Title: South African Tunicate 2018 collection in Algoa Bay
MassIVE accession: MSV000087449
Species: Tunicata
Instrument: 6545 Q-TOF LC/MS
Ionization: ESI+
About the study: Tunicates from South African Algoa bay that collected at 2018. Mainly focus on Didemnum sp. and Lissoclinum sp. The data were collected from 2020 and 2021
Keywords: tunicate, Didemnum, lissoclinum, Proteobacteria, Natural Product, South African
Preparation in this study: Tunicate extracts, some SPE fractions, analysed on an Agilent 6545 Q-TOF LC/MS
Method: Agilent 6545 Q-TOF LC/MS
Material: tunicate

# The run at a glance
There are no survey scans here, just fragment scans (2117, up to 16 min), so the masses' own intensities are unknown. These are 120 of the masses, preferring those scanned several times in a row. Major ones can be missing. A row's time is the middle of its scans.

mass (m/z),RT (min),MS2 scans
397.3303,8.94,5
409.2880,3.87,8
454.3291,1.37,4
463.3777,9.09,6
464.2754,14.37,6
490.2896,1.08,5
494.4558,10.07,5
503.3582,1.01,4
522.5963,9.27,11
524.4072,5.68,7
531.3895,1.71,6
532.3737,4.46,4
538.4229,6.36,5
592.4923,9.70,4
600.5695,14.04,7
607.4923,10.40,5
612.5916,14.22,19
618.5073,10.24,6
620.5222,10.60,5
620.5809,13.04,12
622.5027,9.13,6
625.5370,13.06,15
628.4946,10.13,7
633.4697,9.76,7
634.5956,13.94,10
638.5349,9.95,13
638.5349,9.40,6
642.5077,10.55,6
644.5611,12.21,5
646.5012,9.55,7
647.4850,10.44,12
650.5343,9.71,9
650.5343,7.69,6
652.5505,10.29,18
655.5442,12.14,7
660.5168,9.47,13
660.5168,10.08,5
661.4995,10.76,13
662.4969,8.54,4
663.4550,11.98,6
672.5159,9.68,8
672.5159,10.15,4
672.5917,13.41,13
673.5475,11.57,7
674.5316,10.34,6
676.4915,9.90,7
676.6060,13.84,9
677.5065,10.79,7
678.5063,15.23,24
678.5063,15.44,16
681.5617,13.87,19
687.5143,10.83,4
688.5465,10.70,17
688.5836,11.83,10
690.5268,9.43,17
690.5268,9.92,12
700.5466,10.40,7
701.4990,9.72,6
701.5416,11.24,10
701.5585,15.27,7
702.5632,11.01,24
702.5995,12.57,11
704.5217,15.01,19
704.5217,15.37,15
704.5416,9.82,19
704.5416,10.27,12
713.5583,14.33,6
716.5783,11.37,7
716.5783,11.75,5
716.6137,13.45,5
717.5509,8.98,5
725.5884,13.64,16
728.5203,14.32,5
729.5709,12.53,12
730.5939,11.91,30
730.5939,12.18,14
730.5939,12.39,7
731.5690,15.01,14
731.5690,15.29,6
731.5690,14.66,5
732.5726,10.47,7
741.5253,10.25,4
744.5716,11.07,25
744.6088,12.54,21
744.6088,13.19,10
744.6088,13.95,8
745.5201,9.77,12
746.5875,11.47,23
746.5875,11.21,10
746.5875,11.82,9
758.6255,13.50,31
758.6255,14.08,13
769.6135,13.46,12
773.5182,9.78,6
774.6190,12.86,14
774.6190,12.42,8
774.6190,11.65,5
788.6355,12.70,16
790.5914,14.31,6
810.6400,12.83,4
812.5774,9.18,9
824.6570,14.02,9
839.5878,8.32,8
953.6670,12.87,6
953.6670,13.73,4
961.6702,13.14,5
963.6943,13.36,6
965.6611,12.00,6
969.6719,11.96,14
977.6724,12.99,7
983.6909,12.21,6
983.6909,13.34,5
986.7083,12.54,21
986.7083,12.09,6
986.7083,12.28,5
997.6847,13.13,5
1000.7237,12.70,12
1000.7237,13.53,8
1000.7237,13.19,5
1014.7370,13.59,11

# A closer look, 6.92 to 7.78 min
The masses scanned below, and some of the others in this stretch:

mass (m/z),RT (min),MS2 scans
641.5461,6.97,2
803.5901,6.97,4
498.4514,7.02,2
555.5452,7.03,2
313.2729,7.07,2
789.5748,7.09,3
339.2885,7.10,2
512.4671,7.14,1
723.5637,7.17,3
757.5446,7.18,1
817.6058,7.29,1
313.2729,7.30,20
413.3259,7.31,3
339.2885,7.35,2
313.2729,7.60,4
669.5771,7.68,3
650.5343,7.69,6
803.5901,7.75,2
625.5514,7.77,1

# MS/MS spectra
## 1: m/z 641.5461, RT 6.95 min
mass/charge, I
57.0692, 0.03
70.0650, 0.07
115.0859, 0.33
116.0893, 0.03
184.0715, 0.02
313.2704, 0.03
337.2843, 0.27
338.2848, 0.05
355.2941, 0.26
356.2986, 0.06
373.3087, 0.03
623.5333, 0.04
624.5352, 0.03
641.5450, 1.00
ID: Tentative composition C37H73N2O6+.
Peak assignments: 641.5450 C37H73N2O6+ precursor; 623.5333 C37H71N2O5+ (H2O lost); 355.2941 C20H39N2O3+; 337.2843 C20H37N2O2+; 115.0859 C5H11N2O+; 70.0650 C4H8N+; 57.0692 C4H9+

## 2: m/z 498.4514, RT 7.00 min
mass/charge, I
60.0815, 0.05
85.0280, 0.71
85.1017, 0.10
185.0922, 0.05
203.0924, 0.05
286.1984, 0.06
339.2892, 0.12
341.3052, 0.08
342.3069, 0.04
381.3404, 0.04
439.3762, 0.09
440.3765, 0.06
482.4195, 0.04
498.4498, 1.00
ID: Lipid: CAR 23:0 (C30H59NO4, [M+H]+).
Peak assignments: 498.4498 C30H60NO4+ precursor; 482.4195 C29H56NO4+ (CH4 lost); 439.3762 C27H51O4+ (C3H9N lost); 341.3052 C21H41O3+; 339.2892 C21H39O3+; 286.1984 C15H28NO4+; 85.1017 C6H13+; 85.0280 C4H5O2+; 60.0815 C3H10N+

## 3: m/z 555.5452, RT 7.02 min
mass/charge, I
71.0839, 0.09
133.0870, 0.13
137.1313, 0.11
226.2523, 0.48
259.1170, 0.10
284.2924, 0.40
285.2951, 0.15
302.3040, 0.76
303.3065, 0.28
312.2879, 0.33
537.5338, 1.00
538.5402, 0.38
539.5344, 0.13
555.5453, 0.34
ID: Likely formula C34H70N2O3 ([M+H]+, ion C34H71N2O3+).
Peak assignments: 555.5453 C34H71N2O3+ precursor; 537.5338 C34H69N2O2+ (H2O lost); 312.2879 C19H38NO2+; 302.3040 C18H40NO2+; 284.2924 C18H38NO+; 226.2523 C15H32N+; 137.1313 C10H17+

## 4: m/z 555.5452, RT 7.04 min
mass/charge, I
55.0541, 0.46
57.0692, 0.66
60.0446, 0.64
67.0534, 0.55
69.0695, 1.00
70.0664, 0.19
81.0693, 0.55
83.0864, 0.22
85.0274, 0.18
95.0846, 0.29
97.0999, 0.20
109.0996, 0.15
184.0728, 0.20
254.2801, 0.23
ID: Likely formula C34H70N2O3 ([M+H]+, ion C34H71N2O3+). This scan alone may not settle the call.
Peak assignments: 97.0999 C7H13+; 95.0846 C7H11+; 85.0274 C4H5O2+; 81.0693 C6H9+; 69.0695 C5H9+; 67.0534 C5H7+; 60.0446 C2H6NO+; 57.0692 C4H9+; 55.0541 C4H7+

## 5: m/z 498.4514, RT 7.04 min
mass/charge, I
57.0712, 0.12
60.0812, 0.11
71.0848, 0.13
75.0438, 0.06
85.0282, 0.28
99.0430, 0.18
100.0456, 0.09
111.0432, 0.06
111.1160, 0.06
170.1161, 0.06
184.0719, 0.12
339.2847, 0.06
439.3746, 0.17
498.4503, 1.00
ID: Fragments are those of a acylcarnitine. Mass fits CAR 23:0, C30H59NO4, as [M+H]+.
Peak assignments: 498.4503 C30H60NO4+ precursor; 439.3746 C27H51O4+ (C3H9N lost); 170.1161 C9H16NO2+; 111.1160 C8H15+; 111.0432 C6H7O2+; 99.0430 C5H7O2+; 85.0282 C4H5O2+; 75.0438 C3H7O2+; 71.0848 C5H11+; 60.0812 C3H10N+

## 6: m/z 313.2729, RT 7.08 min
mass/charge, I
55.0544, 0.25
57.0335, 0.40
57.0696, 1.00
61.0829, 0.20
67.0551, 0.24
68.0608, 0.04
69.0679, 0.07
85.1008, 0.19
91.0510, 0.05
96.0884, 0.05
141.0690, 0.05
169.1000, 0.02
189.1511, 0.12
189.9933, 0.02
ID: Composition C19H37O3+; not identified further.
Structure candidates for C19H36O3 [M+H]+, most likely first: Glycidyl Palmitate, CCCCCCCCCCCCCCCC(=O)OCC1CO1: 0.09; none of these: 0.91
Peak assignments: 85.1008 C6H13+; 57.0696 C4H9+; 57.0335 C3H5O+; 55.0544 C4H7+

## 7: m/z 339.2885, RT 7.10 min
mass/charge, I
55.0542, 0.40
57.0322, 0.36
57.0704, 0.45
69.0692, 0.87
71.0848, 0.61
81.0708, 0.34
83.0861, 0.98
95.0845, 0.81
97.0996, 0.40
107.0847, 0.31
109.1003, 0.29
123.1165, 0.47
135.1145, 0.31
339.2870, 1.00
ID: Composition C21H39O3+; not identified further. Likely class: Glycerolipids. Possibly formed in the source.
Peak assignments: 339.2870 C21H39O3+ precursor; 123.1165 C9H15+; 109.1003 C8H13+; 107.0847 C8H11+; 95.0845 C7H11+; 71.0848 C5H11+; 69.0692 C5H9+; 57.0704 C4H9+; 55.0542 C4H7+

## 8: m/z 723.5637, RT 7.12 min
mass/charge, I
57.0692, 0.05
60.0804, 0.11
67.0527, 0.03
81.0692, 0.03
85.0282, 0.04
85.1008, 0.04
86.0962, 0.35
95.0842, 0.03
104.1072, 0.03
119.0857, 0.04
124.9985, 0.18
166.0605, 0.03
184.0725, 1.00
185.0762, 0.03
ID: Tentative composition C38H80N2O8P+. Likely class: Glycerophospholipids. This scan alone may not settle the call.
Peak assignments: 119.0857 C9H11+; 86.0962 C5H12N+; 85.0282 C4H5O2+; 60.0804 C3H10N+; 57.0692 C4H9+

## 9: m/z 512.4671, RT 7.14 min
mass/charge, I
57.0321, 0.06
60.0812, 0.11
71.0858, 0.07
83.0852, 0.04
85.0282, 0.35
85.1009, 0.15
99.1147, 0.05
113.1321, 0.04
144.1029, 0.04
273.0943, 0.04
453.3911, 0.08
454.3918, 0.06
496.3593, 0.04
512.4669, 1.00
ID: acylcarnitine; CAR 24:0; C31H61NO4; [M+H]+. Branching and the place of the chain on the backbone are not determined.
Peak assignments: 512.4669 C31H62NO4+ precursor; 453.3911 C28H53O4+ (C3H9N lost); 113.1321 C8H17+; 85.1009 C6H13+; 85.0282 C4H5O2+; 83.0852 C6H11+; 71.0858 C5H11+; 60.0812 C3H10N+

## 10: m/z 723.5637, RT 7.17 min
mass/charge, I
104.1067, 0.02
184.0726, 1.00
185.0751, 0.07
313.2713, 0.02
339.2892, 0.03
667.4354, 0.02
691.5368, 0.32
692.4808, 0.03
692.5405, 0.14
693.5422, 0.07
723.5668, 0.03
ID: Composition C38H80N2O8P+; not identified further. Likely class: Glycerophospholipids.
Peak assignments: 723.5668 C38H80N2O8P+ precursor; 691.5368 C37H76N2O7P+ (CH4O lost)

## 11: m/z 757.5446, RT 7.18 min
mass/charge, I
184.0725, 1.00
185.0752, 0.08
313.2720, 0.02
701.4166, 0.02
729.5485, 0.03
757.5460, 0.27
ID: Tentative composition C41H78N2O8P+. This scan alone may not settle the call.

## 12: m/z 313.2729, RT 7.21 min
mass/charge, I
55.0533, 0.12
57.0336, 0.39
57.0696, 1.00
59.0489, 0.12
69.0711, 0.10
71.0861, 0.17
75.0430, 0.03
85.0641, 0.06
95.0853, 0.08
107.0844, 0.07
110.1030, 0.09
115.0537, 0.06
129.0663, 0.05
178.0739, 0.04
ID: Composition C19H37O3+; not identified further.
Peak assignments: 107.0844 C8H11+; 95.0853 C7H11+; 85.0641 C5H9O+; 71.0861 C5H11+; 59.0489 C3H7O+; 57.0696 C4H9+; 57.0336 C3H5O+; 55.0533 C4H7+

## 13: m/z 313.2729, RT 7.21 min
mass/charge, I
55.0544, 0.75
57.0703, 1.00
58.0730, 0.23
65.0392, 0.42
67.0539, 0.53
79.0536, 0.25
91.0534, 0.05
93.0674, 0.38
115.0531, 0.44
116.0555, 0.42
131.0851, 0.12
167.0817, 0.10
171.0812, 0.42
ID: Composition C19H37O3+; not identified further.
Peak assignments: 131.0851 C10H11+; 91.0534 C7H7+; 79.0536 C6H7+; 67.0539 C5H7+; 65.0392 C5H5+; 57.0703 C4H9+; 55.0544 C4H7+

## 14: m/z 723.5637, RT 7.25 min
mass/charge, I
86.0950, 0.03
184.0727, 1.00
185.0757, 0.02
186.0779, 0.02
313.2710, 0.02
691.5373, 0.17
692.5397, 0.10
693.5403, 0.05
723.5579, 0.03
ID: Composition C38H80N2O8P+; not identified further. Likely class: Glycerophospholipids.
Peak assignments: 723.5579 C38H80N2O8P+ precursor; 691.5373 C37H76N2O7P+ (CH4O lost)

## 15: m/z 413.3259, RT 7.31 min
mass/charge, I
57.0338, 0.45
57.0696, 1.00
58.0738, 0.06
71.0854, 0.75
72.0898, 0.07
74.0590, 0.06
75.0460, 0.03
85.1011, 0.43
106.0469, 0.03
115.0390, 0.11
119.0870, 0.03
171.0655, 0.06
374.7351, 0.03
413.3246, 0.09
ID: Tentative composition C24H45O5+.
Structure candidates for C24H46O6 [M+H-H2O]+, most likely first: Sorbitan stearate, CCCCCCCCCCCCCCCCCC(=O)OCC(O)C1OCC(O)C1O: 0.10; none of these: 0.90
Peak assignments: 413.3246 C24H45O5+ precursor; 115.0390 C5H7O3+; 85.1011 C6H13+; 71.0854 C5H11+; 57.0696 C4H9+; 57.0338 C3H5O+

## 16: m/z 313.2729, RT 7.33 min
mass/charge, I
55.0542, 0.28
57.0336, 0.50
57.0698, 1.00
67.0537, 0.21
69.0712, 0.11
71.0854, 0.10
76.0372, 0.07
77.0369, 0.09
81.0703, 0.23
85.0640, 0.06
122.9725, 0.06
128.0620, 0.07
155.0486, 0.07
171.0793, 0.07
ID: Composition C19H37O3+; not identified further.
Structure candidates for C19H36O3 [M+H]+, most likely first: Glycidyl Palmitate, CCCCCCCCCCCCCCCC(=O)OCC1CO1: 0.09; none of these: 0.91
Peak assignments: 85.0640 C5H9O+; 81.0703 C6H9+; 71.0854 C5H11+; 67.0537 C5H7+; 57.0698 C4H9+; 57.0336 C3H5O+; 55.0542 C4H7+

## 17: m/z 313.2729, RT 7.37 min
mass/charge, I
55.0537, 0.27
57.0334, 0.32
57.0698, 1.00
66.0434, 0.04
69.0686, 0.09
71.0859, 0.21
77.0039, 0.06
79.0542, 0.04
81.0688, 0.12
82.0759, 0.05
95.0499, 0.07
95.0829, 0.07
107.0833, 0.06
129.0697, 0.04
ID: Composition C19H37O3+; not identified further.
Peak assignments: 81.0688 C6H9+; 79.0542 C6H7+; 71.0859 C5H11+; 69.0686 C5H9+; 57.0698 C4H9+; 57.0334 C3H5O+; 55.0537 C4H7+

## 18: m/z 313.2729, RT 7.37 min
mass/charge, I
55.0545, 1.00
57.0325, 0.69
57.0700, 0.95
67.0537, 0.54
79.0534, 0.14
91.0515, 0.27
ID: Composition C19H37O3+; not identified further.
Structure candidates for C19H36O3 [M+H]+, most likely first: Glycidyl Palmitate, CCCCCCCCCCCCCCCC(=O)OCC1CO1: 0.09; none of these: 0.91
Peak assignments: 79.0534 C6H7+; 67.0537 C5H7+; 57.0700 C4H9+; 57.0325 C3H5O+; 55.0545 C4H7+

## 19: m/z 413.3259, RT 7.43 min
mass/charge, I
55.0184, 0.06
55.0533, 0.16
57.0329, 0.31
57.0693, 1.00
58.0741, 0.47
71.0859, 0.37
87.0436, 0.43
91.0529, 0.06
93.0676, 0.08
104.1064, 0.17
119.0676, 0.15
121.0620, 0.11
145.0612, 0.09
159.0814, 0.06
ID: Tentative composition C24H45O5+.
Peak assignments: 91.0529 C7H7+; 87.0436 C4H7O2+; 71.0859 C5H11+; 57.0693 C4H9+; 57.0329 C3H5O+; 55.0533 C4H7+; 55.0184 C3H3O+

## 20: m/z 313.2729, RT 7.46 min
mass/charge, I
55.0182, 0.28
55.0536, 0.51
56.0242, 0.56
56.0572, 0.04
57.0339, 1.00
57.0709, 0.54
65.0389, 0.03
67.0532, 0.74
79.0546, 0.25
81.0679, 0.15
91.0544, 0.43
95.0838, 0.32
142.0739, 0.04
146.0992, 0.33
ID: Composition C19H37O3+; not identified further.
Structure candidates for C19H36O3 [M+H]+, most likely first: Glycidyl Palmitate, CCCCCCCCCCCCCCCC(=O)OCC1CO1: 0.09; none of these: 0.91
Peak assignments: 91.0544 C7H7+; 79.0546 C6H7+; 67.0532 C5H7+; 57.0339 C3H5O+; 55.0536 C4H7+; 55.0182 C3H3O+

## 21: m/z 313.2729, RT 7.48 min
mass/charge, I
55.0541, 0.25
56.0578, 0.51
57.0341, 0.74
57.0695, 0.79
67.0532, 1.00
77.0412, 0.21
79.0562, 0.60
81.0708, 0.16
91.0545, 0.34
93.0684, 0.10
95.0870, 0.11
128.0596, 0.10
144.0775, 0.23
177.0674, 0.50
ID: Composition C19H37O3+; not identified further.
Structure candidates for C19H36O3 [M+H]+, most likely first: Glycidyl Palmitate, CCCCCCCCCCCCCCCC(=O)OCC1CO1: 0.09; none of these: 0.91
Peak assignments: 91.0545 C7H7+; 67.0532 C5H7+; 57.0695 C4H9+; 57.0341 C3H5O+; 55.0541 C4H7+

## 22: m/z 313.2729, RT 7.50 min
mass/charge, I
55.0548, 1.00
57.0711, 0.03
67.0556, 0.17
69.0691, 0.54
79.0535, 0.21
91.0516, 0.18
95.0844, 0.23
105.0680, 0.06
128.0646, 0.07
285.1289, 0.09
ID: Tentatively the lipid FA 18:1;O methyl ester (C19H36O3, [M+H]+).
Peak assignments: 95.0844 C7H11+; 79.0535 C6H7+; 69.0691 C5H9+; 55.0548 C4H7+

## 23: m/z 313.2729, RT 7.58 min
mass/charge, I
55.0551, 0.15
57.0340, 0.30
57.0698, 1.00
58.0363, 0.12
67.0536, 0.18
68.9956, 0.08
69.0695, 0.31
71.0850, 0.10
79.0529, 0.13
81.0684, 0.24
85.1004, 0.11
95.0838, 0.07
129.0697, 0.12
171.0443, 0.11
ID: Composition C19H37O3+; not identified further.
Structure candidates for C19H36O3 [M+H]+, most likely first: Glycidyl Palmitate, CCCCCCCCCCCCCCCC(=O)OCC1CO1: 0.09; none of these: 0.91
Peak assignments: 85.1004 C6H13+; 79.0529 C6H7+; 71.0850 C5H11+; 69.0695 C5H9+; 67.0536 C5H7+; 57.0698 C4H9+; 57.0340 C3H5O+

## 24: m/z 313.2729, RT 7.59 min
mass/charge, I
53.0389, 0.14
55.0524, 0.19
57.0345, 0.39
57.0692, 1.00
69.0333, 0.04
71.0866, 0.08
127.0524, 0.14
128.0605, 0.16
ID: Tentatively the lipid MG 16:0 (C19H38O4, [M+H-H2O]+). This scan alone may not settle the call.
Peak assignments: 69.0333 C4H5O+; 57.0692 C4H9+; 53.0389 C4H5+

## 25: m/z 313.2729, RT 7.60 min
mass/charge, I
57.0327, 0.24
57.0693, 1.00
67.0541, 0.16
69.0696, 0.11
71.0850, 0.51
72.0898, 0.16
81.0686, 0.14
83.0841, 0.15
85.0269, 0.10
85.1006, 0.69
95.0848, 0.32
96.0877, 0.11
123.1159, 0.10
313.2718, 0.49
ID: Likely the lipid MG 16:0 (C19H38O4, [M+H-H2O]+).
Peak assignments: 313.2718 C19H37O3+ precursor; 123.1159 C9H15+; 95.0848 C7H11+; 85.1006 C6H13+; 83.0841 C6H11+; 81.0686 C6H9+; 71.0850 C5H11+; 69.0696 C5H9+; 67.0541 C5H7+; 57.0693 C4H9+; 57.0327 C3H5O+

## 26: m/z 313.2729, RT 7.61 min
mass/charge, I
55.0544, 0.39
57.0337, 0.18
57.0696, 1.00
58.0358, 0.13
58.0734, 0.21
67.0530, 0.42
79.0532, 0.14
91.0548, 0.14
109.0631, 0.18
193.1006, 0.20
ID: Composition C19H37O3+; not identified further.
Structure candidates for C19H36O3 [M+H]+, most likely first: Glycidyl Palmitate, CCCCCCCCCCCCCCCC(=O)OCC1CO1: 0.09; none of these: 0.91
Peak assignments: 79.0532 C6H7+; 67.0530 C5H7+; 57.0696 C4H9+; 57.0337 C3H5O+; 55.0544 C4H7+

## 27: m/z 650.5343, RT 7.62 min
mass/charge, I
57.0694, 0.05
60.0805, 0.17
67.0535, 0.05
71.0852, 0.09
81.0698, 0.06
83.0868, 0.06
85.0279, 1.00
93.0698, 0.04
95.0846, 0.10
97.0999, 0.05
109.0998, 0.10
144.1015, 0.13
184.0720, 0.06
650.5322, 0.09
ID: Tentative formulas, best first: C39H72NO6+, score 0.70. Under C39H72NO6+: peaks explained: 109.0998 C8H13+, 97.0999 C7H13+, 95.0846 C7H11+, 93.0698 C7H9+, 85.0279 C4H5O2+, 81.0698 C6H9+, 71.0852 C5H11+, 67.0535 C5H7+, 57.0694 C4H9+.

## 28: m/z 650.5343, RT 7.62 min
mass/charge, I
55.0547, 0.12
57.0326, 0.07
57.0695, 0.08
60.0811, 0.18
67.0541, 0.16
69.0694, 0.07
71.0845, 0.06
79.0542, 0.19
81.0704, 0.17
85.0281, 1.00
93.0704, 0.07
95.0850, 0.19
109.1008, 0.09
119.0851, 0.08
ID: Tentative formulas, best first: C39H72NO6+, score 0.77. Under C39H72NO6+: assigned product ions: 119.0851 C9H11+, 109.1008 C8H13+, 95.0850 C7H11+, 93.0704 C7H9+, 85.0281 C4H5O2+, 81.0704 C6H9+, 79.0542 C6H7+, 71.0845 C5H11+, 69.0694 C5H9+, 67.0541 C5H7+, 57.0695 C4H9+, 57.0326 C3H5O+, 55.0547 C4H7+.

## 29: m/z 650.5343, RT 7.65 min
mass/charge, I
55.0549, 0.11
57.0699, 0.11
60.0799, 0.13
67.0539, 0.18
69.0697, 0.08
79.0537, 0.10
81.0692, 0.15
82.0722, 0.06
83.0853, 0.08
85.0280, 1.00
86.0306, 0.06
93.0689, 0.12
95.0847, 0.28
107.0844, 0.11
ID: Tentative formulas, best first: C39H72NO6+, score 0.73. Under C39H72NO6+: assigned product ions: 107.0844 C8H11+, 95.0847 C7H11+, 93.0689 C7H9+, 85.0280 C4H5O2+, 83.0853 C6H11+, 81.0692 C6H9+, 79.0537 C6H7+, 69.0697 C5H9+, 67.0539 C5H7+, 57.0699 C4H9+, 55.0549 C4H7+.

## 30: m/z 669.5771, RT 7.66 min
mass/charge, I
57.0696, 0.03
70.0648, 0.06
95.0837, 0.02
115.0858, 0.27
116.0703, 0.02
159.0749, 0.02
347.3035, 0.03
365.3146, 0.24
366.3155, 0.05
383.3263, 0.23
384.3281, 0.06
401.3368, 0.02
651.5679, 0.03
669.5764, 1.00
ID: Tentative composition C39H77N2O6+.
Peak assignments: 669.5764 C39H77N2O6+ precursor; 401.3368 C22H45N2O4+; 383.3263 C22H43N2O3+; 365.3146 C22H41N2O2+; 347.3035 C22H39N2O+; 159.0749 C6H11N2O3+; 116.0703 C5H10NO2+; 115.0858 C5H11N2O+; 70.0648 C4H8N+; 57.0696 C4H9+

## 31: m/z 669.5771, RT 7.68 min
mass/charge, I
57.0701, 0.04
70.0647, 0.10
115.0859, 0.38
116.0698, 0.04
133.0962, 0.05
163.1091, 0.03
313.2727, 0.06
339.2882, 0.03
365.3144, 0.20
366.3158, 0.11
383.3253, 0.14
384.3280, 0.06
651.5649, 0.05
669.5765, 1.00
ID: Tentative composition C39H77N2O6+. Likely class: Carboxylic acids and derivatives.
Peak assignments: 669.5765 C39H77N2O6+ precursor; 651.5649 C39H75N2O5+ (H2O lost); 383.3253 C22H43N2O3+; 366.3158 C26H40N+; 365.3144 C22H41N2O2+; 339.2882 C21H39O3+; 313.2727 C19H37O3+; 133.0962 C5H13N2O2+; 116.0698 C5H10NO2+; 115.0859 C5H11N2O+; 70.0647 C4H8N+; 57.0701 C4H9+

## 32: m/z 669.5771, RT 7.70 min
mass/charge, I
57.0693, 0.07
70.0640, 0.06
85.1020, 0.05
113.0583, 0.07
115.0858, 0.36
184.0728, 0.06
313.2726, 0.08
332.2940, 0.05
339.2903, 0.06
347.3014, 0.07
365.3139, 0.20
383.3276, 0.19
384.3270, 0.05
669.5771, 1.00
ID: Tentative composition C39H77N2O6+. This scan alone may not settle the call.
Peak assignments: 669.5771 C39H77N2O6+ precursor; 365.3139 C22H41N2O2+; 339.2903 C24H37N+•; 332.2940 C22H38NO+; 313.2726 C19H37O3+; 115.0858 C5H11N2O+; 113.0583 C6H9O2+; 70.0640 C4H8N+; 57.0693 C4H9+

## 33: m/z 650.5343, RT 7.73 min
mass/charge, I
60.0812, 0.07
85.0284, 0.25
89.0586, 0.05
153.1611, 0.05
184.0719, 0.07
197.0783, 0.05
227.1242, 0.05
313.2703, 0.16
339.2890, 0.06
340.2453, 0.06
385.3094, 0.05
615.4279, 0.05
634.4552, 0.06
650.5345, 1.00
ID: By mass alone: 89.0586 C4H9O2+, 85.0284 C4H5O2+, 60.0812 C3H10N+. Commonly read as 89.0586 (polyethylene glycol unit), 85.0284 (the acylcarnitine marker), though other structures fit.

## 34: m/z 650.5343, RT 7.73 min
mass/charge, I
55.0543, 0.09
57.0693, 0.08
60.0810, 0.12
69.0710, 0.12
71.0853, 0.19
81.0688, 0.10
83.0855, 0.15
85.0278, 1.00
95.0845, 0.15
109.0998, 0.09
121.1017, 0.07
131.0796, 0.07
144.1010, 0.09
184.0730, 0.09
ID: By mass alone: 109.0998 C8H13+, 95.0845 C7H11+, 85.0278 C4H5O2+, 83.0855 C6H11+, 81.0688 C6H9+, 71.0853 C5H11+, 60.0810 C3H10N+, 57.0693 C4H9+, 55.0543 C4H7+. Commonly read as 85.0278 (the acylcarnitine marker), though other structures fit.

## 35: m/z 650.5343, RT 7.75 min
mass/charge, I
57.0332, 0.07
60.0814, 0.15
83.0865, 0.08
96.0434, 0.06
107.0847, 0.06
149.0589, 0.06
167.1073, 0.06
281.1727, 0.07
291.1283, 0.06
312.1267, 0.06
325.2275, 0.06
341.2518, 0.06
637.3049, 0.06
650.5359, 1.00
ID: Tentative composition C39H72NO6+.

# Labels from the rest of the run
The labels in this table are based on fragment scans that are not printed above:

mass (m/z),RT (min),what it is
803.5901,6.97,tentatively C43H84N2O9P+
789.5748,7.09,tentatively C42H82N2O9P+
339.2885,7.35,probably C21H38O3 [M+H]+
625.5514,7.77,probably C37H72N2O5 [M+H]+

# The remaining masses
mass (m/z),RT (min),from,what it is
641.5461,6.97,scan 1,tentatively C37H73N2O6+
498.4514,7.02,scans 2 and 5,"CAR 23:0, C30H59NO4 [M+H]+"
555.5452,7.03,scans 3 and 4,probably C34H70N2O3 [M+H]+
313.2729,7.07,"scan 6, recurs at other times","C19H37O3+ (perhaps background, or a peak's tail)"
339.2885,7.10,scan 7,C21H39O3+
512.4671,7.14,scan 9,"CAR 24:0, C31H61NO4 [M+H]+"
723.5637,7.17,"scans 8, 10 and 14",tentatively C38H80N2O8P+
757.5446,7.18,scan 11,tentatively C41H78N2O8P+
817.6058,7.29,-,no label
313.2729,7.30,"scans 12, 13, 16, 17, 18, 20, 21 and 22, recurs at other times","tentatively FA 18:1;O methyl ester, C19H36O3 [M+H]+ (perhaps background, or a peak's tail)"
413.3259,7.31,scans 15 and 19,tentatively C24H45O5+
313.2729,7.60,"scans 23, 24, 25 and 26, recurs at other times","likely MG 16:0, C19H38O4 [M+H-H2O]+ (perhaps background, or a peak's tail)"
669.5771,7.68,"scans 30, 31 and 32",tentatively C39H77N2O6+
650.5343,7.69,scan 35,tentatively C39H72NO6+
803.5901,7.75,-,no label